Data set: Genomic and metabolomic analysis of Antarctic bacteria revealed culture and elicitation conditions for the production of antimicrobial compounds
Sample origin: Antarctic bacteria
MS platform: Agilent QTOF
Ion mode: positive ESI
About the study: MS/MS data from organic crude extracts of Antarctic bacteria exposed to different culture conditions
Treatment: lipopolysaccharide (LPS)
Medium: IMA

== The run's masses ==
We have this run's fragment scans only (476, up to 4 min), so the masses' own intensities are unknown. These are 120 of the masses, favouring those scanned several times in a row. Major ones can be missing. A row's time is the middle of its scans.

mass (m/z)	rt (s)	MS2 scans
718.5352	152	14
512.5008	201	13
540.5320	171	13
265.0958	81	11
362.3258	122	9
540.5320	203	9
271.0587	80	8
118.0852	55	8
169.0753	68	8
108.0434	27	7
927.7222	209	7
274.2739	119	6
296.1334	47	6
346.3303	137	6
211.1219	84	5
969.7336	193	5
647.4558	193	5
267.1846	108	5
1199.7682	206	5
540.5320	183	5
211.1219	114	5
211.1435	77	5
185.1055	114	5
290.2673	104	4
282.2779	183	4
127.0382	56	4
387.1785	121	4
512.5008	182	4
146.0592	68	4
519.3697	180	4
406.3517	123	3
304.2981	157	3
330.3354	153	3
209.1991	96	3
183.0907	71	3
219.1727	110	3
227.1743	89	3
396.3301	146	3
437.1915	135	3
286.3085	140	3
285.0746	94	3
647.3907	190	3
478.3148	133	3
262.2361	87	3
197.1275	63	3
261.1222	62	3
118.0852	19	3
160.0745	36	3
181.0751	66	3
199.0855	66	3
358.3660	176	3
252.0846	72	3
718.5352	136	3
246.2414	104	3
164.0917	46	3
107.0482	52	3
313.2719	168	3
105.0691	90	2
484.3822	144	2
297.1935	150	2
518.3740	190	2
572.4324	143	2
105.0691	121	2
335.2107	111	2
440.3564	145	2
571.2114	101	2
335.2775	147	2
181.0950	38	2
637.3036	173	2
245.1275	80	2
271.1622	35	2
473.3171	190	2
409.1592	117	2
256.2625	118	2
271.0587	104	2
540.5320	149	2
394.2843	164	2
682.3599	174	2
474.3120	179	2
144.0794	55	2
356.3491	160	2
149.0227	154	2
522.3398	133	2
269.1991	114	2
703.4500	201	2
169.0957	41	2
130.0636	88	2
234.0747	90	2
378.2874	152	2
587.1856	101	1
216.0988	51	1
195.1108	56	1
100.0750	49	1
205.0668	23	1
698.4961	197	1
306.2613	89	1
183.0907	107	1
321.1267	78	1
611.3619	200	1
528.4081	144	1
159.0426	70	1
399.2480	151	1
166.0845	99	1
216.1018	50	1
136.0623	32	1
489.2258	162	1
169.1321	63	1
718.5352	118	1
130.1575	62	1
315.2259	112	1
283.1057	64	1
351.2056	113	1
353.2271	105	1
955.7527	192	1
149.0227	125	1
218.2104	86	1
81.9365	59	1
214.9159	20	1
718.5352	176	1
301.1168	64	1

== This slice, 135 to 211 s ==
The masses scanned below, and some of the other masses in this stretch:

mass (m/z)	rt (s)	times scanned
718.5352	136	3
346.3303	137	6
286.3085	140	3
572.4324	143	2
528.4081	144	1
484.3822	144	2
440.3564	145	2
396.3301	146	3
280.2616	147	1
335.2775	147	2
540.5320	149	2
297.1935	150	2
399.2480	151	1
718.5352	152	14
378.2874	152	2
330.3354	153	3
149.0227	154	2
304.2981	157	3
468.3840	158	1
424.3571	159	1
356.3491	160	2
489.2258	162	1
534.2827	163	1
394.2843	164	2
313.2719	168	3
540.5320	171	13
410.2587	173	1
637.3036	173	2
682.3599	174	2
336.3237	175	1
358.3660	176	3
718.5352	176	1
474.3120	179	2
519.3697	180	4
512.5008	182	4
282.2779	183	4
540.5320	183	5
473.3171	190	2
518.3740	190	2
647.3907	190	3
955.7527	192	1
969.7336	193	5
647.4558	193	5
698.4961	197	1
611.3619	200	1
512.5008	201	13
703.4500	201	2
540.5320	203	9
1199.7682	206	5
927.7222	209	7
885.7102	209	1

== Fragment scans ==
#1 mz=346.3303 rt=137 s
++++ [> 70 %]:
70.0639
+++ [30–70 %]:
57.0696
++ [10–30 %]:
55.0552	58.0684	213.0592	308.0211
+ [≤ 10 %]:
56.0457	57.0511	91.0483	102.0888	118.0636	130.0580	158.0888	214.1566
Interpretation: [M+H]+ of C20H43NO3; a weak lead is 2-[2-(2-hydroxyethoxy)ethyl-tetradecylamino]ethanol, CCCCCCCCCCCCCCN(CCO)CCOCCO or something close to it. A better scan would help confirm this.
Annotated peaks: 55.0552 C4H7+; 57.0696 C4H9+; 70.0639 C4H8N+

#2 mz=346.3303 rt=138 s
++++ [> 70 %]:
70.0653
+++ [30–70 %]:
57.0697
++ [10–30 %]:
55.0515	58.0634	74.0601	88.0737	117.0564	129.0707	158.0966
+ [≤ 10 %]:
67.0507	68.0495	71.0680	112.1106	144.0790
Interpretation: C20H44NO3+; most likely C20H43NO3 as [M+H]+. No structure assigned.
Annotated peaks: 57.0697 C4H9+; 58.0634 C3H8N+; 68.0495 C4H6N+; 70.0653 C4H8N+; 74.0601 C3H8NO+; 112.1106 C7H14N+
Ranked candidates for C20H43NO3 [M+H]+: 2-[2-(2-hydroxyethoxy)ethyl-tetradecylamino]ethanol, CCCCCCCCCCCCCCN(CCO)CCOCCO: 0.44; 2-[2-hydroxyethyl(2-tetradecoxyethyl)amino]ethanol, CCCCCCCCCCCCCCOCCN(CCO)CCO: 0.25; other: 0.31

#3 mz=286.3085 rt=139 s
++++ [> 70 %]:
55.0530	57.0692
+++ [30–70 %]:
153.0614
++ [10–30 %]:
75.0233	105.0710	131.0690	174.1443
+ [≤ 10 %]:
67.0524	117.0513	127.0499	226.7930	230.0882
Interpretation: Ion formula probably C18H40NO+.
Annotated peaks: 55.0530 C4H7+; 57.0692 C4H9+; 67.0524 C5H7+

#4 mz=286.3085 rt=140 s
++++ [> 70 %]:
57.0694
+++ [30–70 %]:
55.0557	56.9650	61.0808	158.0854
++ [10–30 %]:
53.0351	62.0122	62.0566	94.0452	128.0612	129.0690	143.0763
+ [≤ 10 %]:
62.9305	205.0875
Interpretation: Ion formula probably C18H40NO+. A better scan would help confirm this. Some main peaks are unassigned, so the spectrum may be mixed.

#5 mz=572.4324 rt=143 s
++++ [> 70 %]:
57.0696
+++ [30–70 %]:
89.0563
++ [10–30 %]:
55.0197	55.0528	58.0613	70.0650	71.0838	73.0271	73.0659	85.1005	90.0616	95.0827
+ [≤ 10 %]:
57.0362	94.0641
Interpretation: Ion formula probably C28H62NO10+.
Annotated peaks: 55.0528 C4H7+; 57.0696 C4H9+; 71.0838 C5H11+; 73.0271 C3H5O2+; 73.0659 C4H9O+; 85.1005 C6H13+

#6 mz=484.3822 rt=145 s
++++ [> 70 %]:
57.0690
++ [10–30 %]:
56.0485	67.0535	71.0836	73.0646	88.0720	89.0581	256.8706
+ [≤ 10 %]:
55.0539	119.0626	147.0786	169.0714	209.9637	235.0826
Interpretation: Ion formula probably C24H54NO8+.
Annotated peaks: 55.0539 C4H7+; 57.0690 C4H9+; 67.0535 C5H7+; 71.0836 C5H11+; 73.0646 C4H9O+; 89.0581 C4H9O2+; 147.0786 C10H11O+; 169.0714 C5H13O6+
Ranked candidates for C24H50O8 [M+NH4]+: CCCCCCCCCCOCCOCCOCCOCCOCCOCCOCCO: 0.38; other: 0.62

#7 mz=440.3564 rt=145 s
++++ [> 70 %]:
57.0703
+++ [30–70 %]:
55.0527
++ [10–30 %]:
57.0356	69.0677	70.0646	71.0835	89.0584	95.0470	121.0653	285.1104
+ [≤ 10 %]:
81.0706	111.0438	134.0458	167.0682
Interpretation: C22H50NO7+; most likely C22H46O7 as [M+NH4]+. No structure assigned.
Annotated peaks: 55.0527 C4H7+; 57.0703 C4H9+; 81.0706 C6H9+; 89.0584 C4H9O2+; 111.0438 C6H7O2+; 121.0653 C8H9O+; 167.0682 C9H11O3+
Ranked candidates for C22H46O7 [M+NH4]+: CCCCCCCCCCOCCOCCOCCOCCOCCOCCO: 0.38; other: 0.62

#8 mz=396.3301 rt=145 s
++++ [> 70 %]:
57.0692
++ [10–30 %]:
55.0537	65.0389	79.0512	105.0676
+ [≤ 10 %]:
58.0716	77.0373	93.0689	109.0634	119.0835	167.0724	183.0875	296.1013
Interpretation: Ion formula probably C20H46NO6+.
Annotated peaks: 55.0537 C4H7+; 57.0692 C4H9+; 65.0389 C5H5+; 77.0373 C6H5+; 93.0689 C7H9+; 109.0634 C7H9O+; 119.0835 C9H11+; 183.0875 C6H15O6+
Ranked candidates for C20H42O6 [M+NH4]+: 2-[2-[2-[2-(2-decoxyethoxy)ethoxy]ethoxy]ethoxy]ethanol, CCCCCCCCCCOCCOCCOCCOCCOCCO: 0.16; CCCCC(CC)CCCOCCOCCOCCOCCOCCO: 0.06; CCCCCCC(C)CCOCCOCCOCCOCCOCCO: 0.04; other: 0.74

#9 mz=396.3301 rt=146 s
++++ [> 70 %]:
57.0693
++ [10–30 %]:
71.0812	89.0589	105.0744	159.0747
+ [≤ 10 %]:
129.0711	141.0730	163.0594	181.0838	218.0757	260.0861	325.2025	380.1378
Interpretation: C20H46NO6+; most likely C20H42O6 as [M+NH4]+. No structure assigned. Likely class: Organooxygen compounds. A better scan would help confirm this.
Annotated peaks: 57.0693 C4H9+; 89.0589 C4H9O2+; 163.0594 C6H11O5+

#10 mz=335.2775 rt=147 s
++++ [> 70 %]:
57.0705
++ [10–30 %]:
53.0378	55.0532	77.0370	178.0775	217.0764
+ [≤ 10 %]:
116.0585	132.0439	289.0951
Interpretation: Ion formula probably C18H39O5+.
Annotated peaks: 53.0378 C4H5+; 55.0532 C4H7+; 57.0705 C4H9+; 77.0370 C6H5+
Ranked candidates for C18H38O5 [M+H]+: 2-[2-[2-(2-decoxyethoxy)ethoxy]ethoxy]ethanol, CCCCCCCCCCOCCOCCOCCOCCO: 0.24; 2-[2-[2-[2-(8-methylnonoxy)ethoxy]ethoxy]ethoxy]ethanol, CC(C)CCCCCCCOCCOCCOCCOCCO: 0.04; 2-[2-[2-[2-(3-methylnonoxy)ethoxy]ethoxy]ethoxy]ethanol, CCCCCCC(C)CCOCCOCCOCCOCCO: 0.03; other: 0.69

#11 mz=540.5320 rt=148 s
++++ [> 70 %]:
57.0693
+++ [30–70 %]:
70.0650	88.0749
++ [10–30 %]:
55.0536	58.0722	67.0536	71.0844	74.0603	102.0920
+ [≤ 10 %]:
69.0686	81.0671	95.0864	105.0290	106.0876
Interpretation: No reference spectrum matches. Tentative formulas, best first: C34H70NO3+, score 0.76. If right, neutral C34H69NO3, [M+H]+. Under C34H70NO3+: fragments: 102.0920 C5H12NO+, 95.0864 C7H11+, 88.0749 C4H10NO+, 74.0603 C3H8NO+, 71.0844 C5H11+, 70.0650 C4H8N+, 69.0686 C5H9+, 67.0536 C5H7+, 57.0693 C4H9+, 55.0536 C4H7+.

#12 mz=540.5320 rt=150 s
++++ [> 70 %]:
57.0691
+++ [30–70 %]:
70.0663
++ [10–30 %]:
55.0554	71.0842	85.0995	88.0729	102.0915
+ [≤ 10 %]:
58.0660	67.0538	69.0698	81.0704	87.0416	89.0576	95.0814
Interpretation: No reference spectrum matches. Tentative formulas, best first: C34H70NO3+, score 0.72. If right, neutral C34H69NO3, [M+H]+. Under C34H70NO3+: assigned ions: 102.0915 C5H12NO+, 85.0995 C6H13+, 81.0704 C6H9+, 71.0842 C5H11+, 70.0663 C4H8N+, 69.0698 C5H9+, 67.0538 C5H7+, 58.0660 C3H8N+, 57.0691 C4H9+, 55.0554 C4H7+.

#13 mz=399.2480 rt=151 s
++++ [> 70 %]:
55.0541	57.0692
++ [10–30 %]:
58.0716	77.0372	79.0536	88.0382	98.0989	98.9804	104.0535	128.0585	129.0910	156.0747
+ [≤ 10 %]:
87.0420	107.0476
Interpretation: [M+H]+ of C18H39O7P; best candidate, uncertain: Tri(butoxyethyl)phosphate, CCCCOCCOP(=O)(OCCOCCCC)OCCOCCCC.
Annotated peaks: 55.0541 C4H7+; 57.0692 C4H9+; 77.0372 C6H5+; 79.0536 C6H7+; 107.0476 C7H7O+; 129.0910 C7H13O2+
Ranked candidates for C18H39O7P [M+H]+: Tri(butoxyethyl)phosphate, CCCCOCCOP(=O)(OCCOCCCC)OCCOCCCC: 0.58; other: 0.42

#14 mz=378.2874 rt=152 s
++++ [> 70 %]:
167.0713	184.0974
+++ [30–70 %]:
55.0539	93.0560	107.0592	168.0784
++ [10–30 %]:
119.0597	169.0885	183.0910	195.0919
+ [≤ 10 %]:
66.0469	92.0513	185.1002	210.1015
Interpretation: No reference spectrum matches. No confident formula. Low-mass fragments fit 55.0539 C4H7+.

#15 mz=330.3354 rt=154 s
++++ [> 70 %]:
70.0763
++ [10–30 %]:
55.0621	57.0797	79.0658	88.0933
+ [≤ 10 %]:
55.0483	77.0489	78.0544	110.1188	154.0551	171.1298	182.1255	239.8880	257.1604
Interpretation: Ion formula probably C20H44NO2+.

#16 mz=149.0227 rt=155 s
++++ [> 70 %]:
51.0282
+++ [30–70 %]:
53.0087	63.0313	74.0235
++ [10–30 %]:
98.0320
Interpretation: Ion formula probably C8H5O3+. Some main peaks are unassigned, so the spectrum may be mixed.

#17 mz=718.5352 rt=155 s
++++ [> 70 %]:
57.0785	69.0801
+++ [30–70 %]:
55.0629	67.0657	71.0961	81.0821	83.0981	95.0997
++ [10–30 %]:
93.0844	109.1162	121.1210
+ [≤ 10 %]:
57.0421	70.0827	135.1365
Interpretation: The ion is C39H77NO8P+. A better scan would help confirm this. Some main peaks are unassigned, so the spectrum may be mixed.

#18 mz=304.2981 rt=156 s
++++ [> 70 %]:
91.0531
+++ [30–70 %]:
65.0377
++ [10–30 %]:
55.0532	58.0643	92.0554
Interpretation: [M]+ of C21H38N; probably Benzododecinium, CCCCCCCCCCCC[N+](C)(C)Cc1ccccc1 or a near isomer. Likely class: Benzene and substituted derivatives.
Annotated peaks: 55.0532 C4H7+; 58.0643 C3H8N+; 65.0377 C5H5+; 91.0531 C7H7+

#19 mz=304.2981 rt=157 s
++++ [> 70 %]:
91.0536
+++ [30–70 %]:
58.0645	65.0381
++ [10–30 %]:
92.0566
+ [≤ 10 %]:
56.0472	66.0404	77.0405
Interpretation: [M]+ of C21H38N; probably Benzododecinium, CCCCCCCCCCCC[N+](C)(C)Cc1ccccc1 or a near isomer.
Annotated peaks: 58.0645 C3H8N+; 65.0381 C5H5+; 91.0536 C7H7+

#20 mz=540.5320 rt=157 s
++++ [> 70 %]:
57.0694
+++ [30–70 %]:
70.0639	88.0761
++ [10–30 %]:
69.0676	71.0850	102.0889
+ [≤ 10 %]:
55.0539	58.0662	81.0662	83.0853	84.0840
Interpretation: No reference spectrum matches. Tentative formulas, best first: C34H70NO3+, score 0.67. If right, neutral C34H69NO3, [M+H]+. Under C34H70NO3+: fragments: 88.0761 C4H10NO+, 83.0853 C6H11+, 71.0850 C5H11+, 70.0639 C4H8N+, 58.0662 C3H8N+, 57.0694 C4H9+, 55.0539 C4H7+.

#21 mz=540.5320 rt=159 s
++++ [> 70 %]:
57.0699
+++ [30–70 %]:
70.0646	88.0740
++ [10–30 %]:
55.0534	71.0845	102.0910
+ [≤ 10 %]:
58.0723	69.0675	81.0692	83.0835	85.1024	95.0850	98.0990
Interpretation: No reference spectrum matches. Tentative formulas, best first: C34H70NO3+, score 0.83. If right, neutral C34H69NO3, [M+H]+. Under C34H70NO3+: fragment formulas: 102.0910 C5H12NO+, 95.0850 C7H11+, 88.0740 C4H10NO+, 85.1024 C6H13+, 81.0692 C6H9+, 71.0845 C5H11+, 70.0646 C4H8N+, 57.0699 C4H9+, 55.0534 C4H7+.

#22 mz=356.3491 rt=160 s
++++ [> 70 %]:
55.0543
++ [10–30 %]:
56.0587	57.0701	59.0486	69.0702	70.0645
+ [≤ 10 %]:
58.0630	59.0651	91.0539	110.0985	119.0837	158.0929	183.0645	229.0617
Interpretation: [M+H]+ of C22H45NO2; probably n-oleyldiethanolamine, CCCCCCCCC=CCCCCCCCCN(CCO)CCO or a near isomer.
Annotated peaks: 55.0543 C4H7+; 57.0701 C4H9+; 59.0486 C3H7O+; 69.0702 C5H9+; 70.0645 C4H8N+; 91.0539 C7H7+; 119.0837 C9H11+

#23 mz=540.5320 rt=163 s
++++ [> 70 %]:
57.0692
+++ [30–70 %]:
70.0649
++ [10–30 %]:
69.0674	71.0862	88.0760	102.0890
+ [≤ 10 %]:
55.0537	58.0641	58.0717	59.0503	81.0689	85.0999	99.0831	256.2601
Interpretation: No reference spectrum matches. Tentative formulas, best first: C34H70NO3+, score 0.68. If right, neutral C34H69NO3, [M+H]+. Under C34H70NO3+: fragments: 256.2601 C16H34NO+, 88.0760 C4H10NO+, 85.0999 C6H13+, 81.0689 C6H9+, 71.0862 C5H11+, 70.0649 C4H8N+, 59.0503 C3H7O+, 58.0641 C3H8N+, 57.0692 C4H9+, 55.0537 C4H7+.

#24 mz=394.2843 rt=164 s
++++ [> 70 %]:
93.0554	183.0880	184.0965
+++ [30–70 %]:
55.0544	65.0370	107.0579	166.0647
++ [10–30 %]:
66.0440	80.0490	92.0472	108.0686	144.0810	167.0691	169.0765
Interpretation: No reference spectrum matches. No confident formula. Low-mass fragments fit 144.0810 C10H10N+, 55.0544 C4H7+.

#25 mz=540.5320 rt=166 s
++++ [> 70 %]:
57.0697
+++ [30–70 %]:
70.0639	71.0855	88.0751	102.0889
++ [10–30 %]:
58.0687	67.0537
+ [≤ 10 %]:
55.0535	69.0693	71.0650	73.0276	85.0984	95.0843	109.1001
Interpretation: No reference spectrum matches. Tentative formulas, best first: C34H70NO3+, score 0.68. If right, neutral C34H69NO3, [M+H]+. Under C34H70NO3+: fragment formulas: 109.1001 C8H13+, 95.0843 C7H11+, 88.0751 C4H10NO+, 73.0276 C3H5O2+, 71.0855 C5H11+, 70.0639 C4H8N+, 69.0693 C5H9+, 67.0537 C5H7+, 57.0697 C4H9+, 55.0535 C4H7+.

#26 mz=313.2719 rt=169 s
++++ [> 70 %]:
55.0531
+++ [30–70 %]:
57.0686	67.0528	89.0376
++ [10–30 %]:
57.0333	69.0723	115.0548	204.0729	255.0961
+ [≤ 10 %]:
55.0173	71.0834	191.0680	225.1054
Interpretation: Ion formula probably C19H37O3+. Possibly formed in the source.
Annotated peaks: 55.0173 C3H3O+; 55.0531 C4H7+; 57.0333 C3H5O+; 57.0686 C4H9+; 67.0528 C5H7+; 89.0376 C7H5+

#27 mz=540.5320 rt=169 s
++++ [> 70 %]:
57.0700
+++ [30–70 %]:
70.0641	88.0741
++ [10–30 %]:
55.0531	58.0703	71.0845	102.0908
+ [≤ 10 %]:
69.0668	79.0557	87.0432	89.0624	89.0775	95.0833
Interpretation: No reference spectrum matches. Tentative formulas, best first: C34H70NO3+, score 0.78. If right, neutral C34H69NO3, [M+H]+. Under C34H70NO3+: assigned product ions: 102.0908 C5H12NO+, 88.0741 C4H10NO+, 87.0432 C4H7O2+, 71.0845 C5H11+, 70.0641 C4H8N+, 57.0700 C4H9+, 55.0531 C4H7+.

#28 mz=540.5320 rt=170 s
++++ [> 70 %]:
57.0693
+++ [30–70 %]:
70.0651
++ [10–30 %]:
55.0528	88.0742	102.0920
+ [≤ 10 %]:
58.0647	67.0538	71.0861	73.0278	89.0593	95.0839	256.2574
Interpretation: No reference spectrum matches. Tentative formulas, best first: C34H70NO3+, score 0.81. If right, neutral C34H69NO3, [M+H]+. Under C34H70NO3+: fragment formulas: 102.0920 C5H12NO+, 95.0839 C7H11+, 88.0742 C4H10NO+, 73.0278 C3H5O2+, 71.0861 C5H11+, 70.0651 C4H8N+, 67.0538 C5H7+, 58.0647 C3H8N+, 57.0693 C4H9+, 55.0528 C4H7+.

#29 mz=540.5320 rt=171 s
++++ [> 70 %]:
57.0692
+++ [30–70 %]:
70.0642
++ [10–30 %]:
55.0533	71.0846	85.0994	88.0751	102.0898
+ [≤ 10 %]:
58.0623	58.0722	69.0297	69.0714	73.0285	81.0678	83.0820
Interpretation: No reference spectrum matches. Tentative formulas, best first: C34H70NO3+, score 0.79. If right, neutral C34H69NO3, [M+H]+. Under C34H70NO3+: fragment formulas: 102.0898 C5H12NO+, 88.0751 C4H10NO+, 85.0994 C6H13+, 73.0285 C3H5O2+, 71.0846 C5H11+, 70.0642 C4H8N+, 57.0692 C4H9+, 55.0533 C4H7+.

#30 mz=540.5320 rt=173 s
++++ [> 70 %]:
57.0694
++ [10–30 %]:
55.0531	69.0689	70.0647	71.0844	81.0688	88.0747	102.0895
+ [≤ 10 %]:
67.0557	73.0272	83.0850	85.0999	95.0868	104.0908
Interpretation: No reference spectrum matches. Tentative formulas, best first: C34H70NO3+, score 0.78. If right, neutral C34H69NO3, [M+H]+. Under C34H70NO3+: fragments: 102.0895 C5H12NO+, 95.0868 C7H11+, 88.0747 C4H10NO+, 85.0999 C6H13+, 83.0850 C6H11+, 81.0688 C6H9+, 73.0272 C3H5O2+, 71.0844 C5H11+, 70.0647 C4H8N+, 69.0689 C5H9+, 57.0694 C4H9+, 55.0531 C4H7+.

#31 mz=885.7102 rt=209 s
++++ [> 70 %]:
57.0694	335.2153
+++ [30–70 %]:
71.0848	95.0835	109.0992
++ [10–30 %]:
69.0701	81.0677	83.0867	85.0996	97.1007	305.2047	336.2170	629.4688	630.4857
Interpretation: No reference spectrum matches. No confident formula. Low-mass fragments fit 97.1007 C7H13+, 85.0996 C6H13+, 83.0867 C6H11+, 71.0848 C5H11+, 69.0701 C5H9+, 57.0694 C4H9+.

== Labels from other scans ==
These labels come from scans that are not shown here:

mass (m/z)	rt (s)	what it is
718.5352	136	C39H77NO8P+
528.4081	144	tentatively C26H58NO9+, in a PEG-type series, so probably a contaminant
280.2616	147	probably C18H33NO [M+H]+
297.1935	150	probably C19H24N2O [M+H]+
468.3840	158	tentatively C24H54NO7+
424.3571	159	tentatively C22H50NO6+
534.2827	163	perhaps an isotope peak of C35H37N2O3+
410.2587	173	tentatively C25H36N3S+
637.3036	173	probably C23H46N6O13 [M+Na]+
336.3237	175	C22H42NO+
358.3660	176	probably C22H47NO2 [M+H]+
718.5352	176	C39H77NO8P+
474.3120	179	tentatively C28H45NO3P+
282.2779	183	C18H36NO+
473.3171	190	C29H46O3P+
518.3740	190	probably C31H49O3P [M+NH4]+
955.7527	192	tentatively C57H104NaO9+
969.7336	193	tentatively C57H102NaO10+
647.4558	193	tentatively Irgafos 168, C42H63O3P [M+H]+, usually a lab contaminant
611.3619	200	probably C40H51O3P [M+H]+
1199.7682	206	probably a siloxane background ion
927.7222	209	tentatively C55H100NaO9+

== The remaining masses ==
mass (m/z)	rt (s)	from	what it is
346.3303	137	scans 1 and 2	tentatively 2-[2-(2-hydroxyethoxy)ethyl-tetradecylamino]ethanol or an isomer, C20H43NO3 [M+H]+, usually a lab contaminant
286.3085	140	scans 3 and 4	tentatively C18H40NO+
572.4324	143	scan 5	tentatively C28H62NO10+, in a PEG-type series, so probably a contaminant
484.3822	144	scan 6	tentatively C24H54NO8+, in a PEG-type series, so probably a contaminant
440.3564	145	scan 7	probably C22H46O7 [M+NH4]+, in a PEG-type series, so probably a contaminant
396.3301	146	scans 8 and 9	probably C20H42O6 [M+NH4]+, in a PEG-type series, so probably a contaminant
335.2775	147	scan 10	tentatively C18H39O5+
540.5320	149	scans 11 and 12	unlabelled
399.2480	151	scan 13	tentatively Tri(butoxyethyl)phosphate, C18H39O7P [M+H]+, usually a lab contaminant
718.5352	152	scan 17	probably C39H77NO8P+ (the spectrum may be mixed)
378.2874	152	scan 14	unlabelled
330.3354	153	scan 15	tentatively C20H44NO2+
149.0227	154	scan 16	tentatively C8H5O3+ (the spectrum may be mixed)
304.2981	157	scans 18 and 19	likely Benzododecinium or an isomer, C21H38N [M]+, usually a lab contaminant
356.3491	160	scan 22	likely n-oleyldiethanolamine or an isomer, C22H45NO2 [M+H]+, usually a lab contaminant
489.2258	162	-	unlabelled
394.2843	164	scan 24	unlabelled
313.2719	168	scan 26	tentatively C19H37O3+
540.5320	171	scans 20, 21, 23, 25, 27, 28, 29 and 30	unlabelled
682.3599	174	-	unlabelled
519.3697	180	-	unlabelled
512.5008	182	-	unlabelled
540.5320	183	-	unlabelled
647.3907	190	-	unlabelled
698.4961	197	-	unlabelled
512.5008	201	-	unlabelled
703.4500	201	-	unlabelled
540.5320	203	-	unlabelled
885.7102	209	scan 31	unlabelled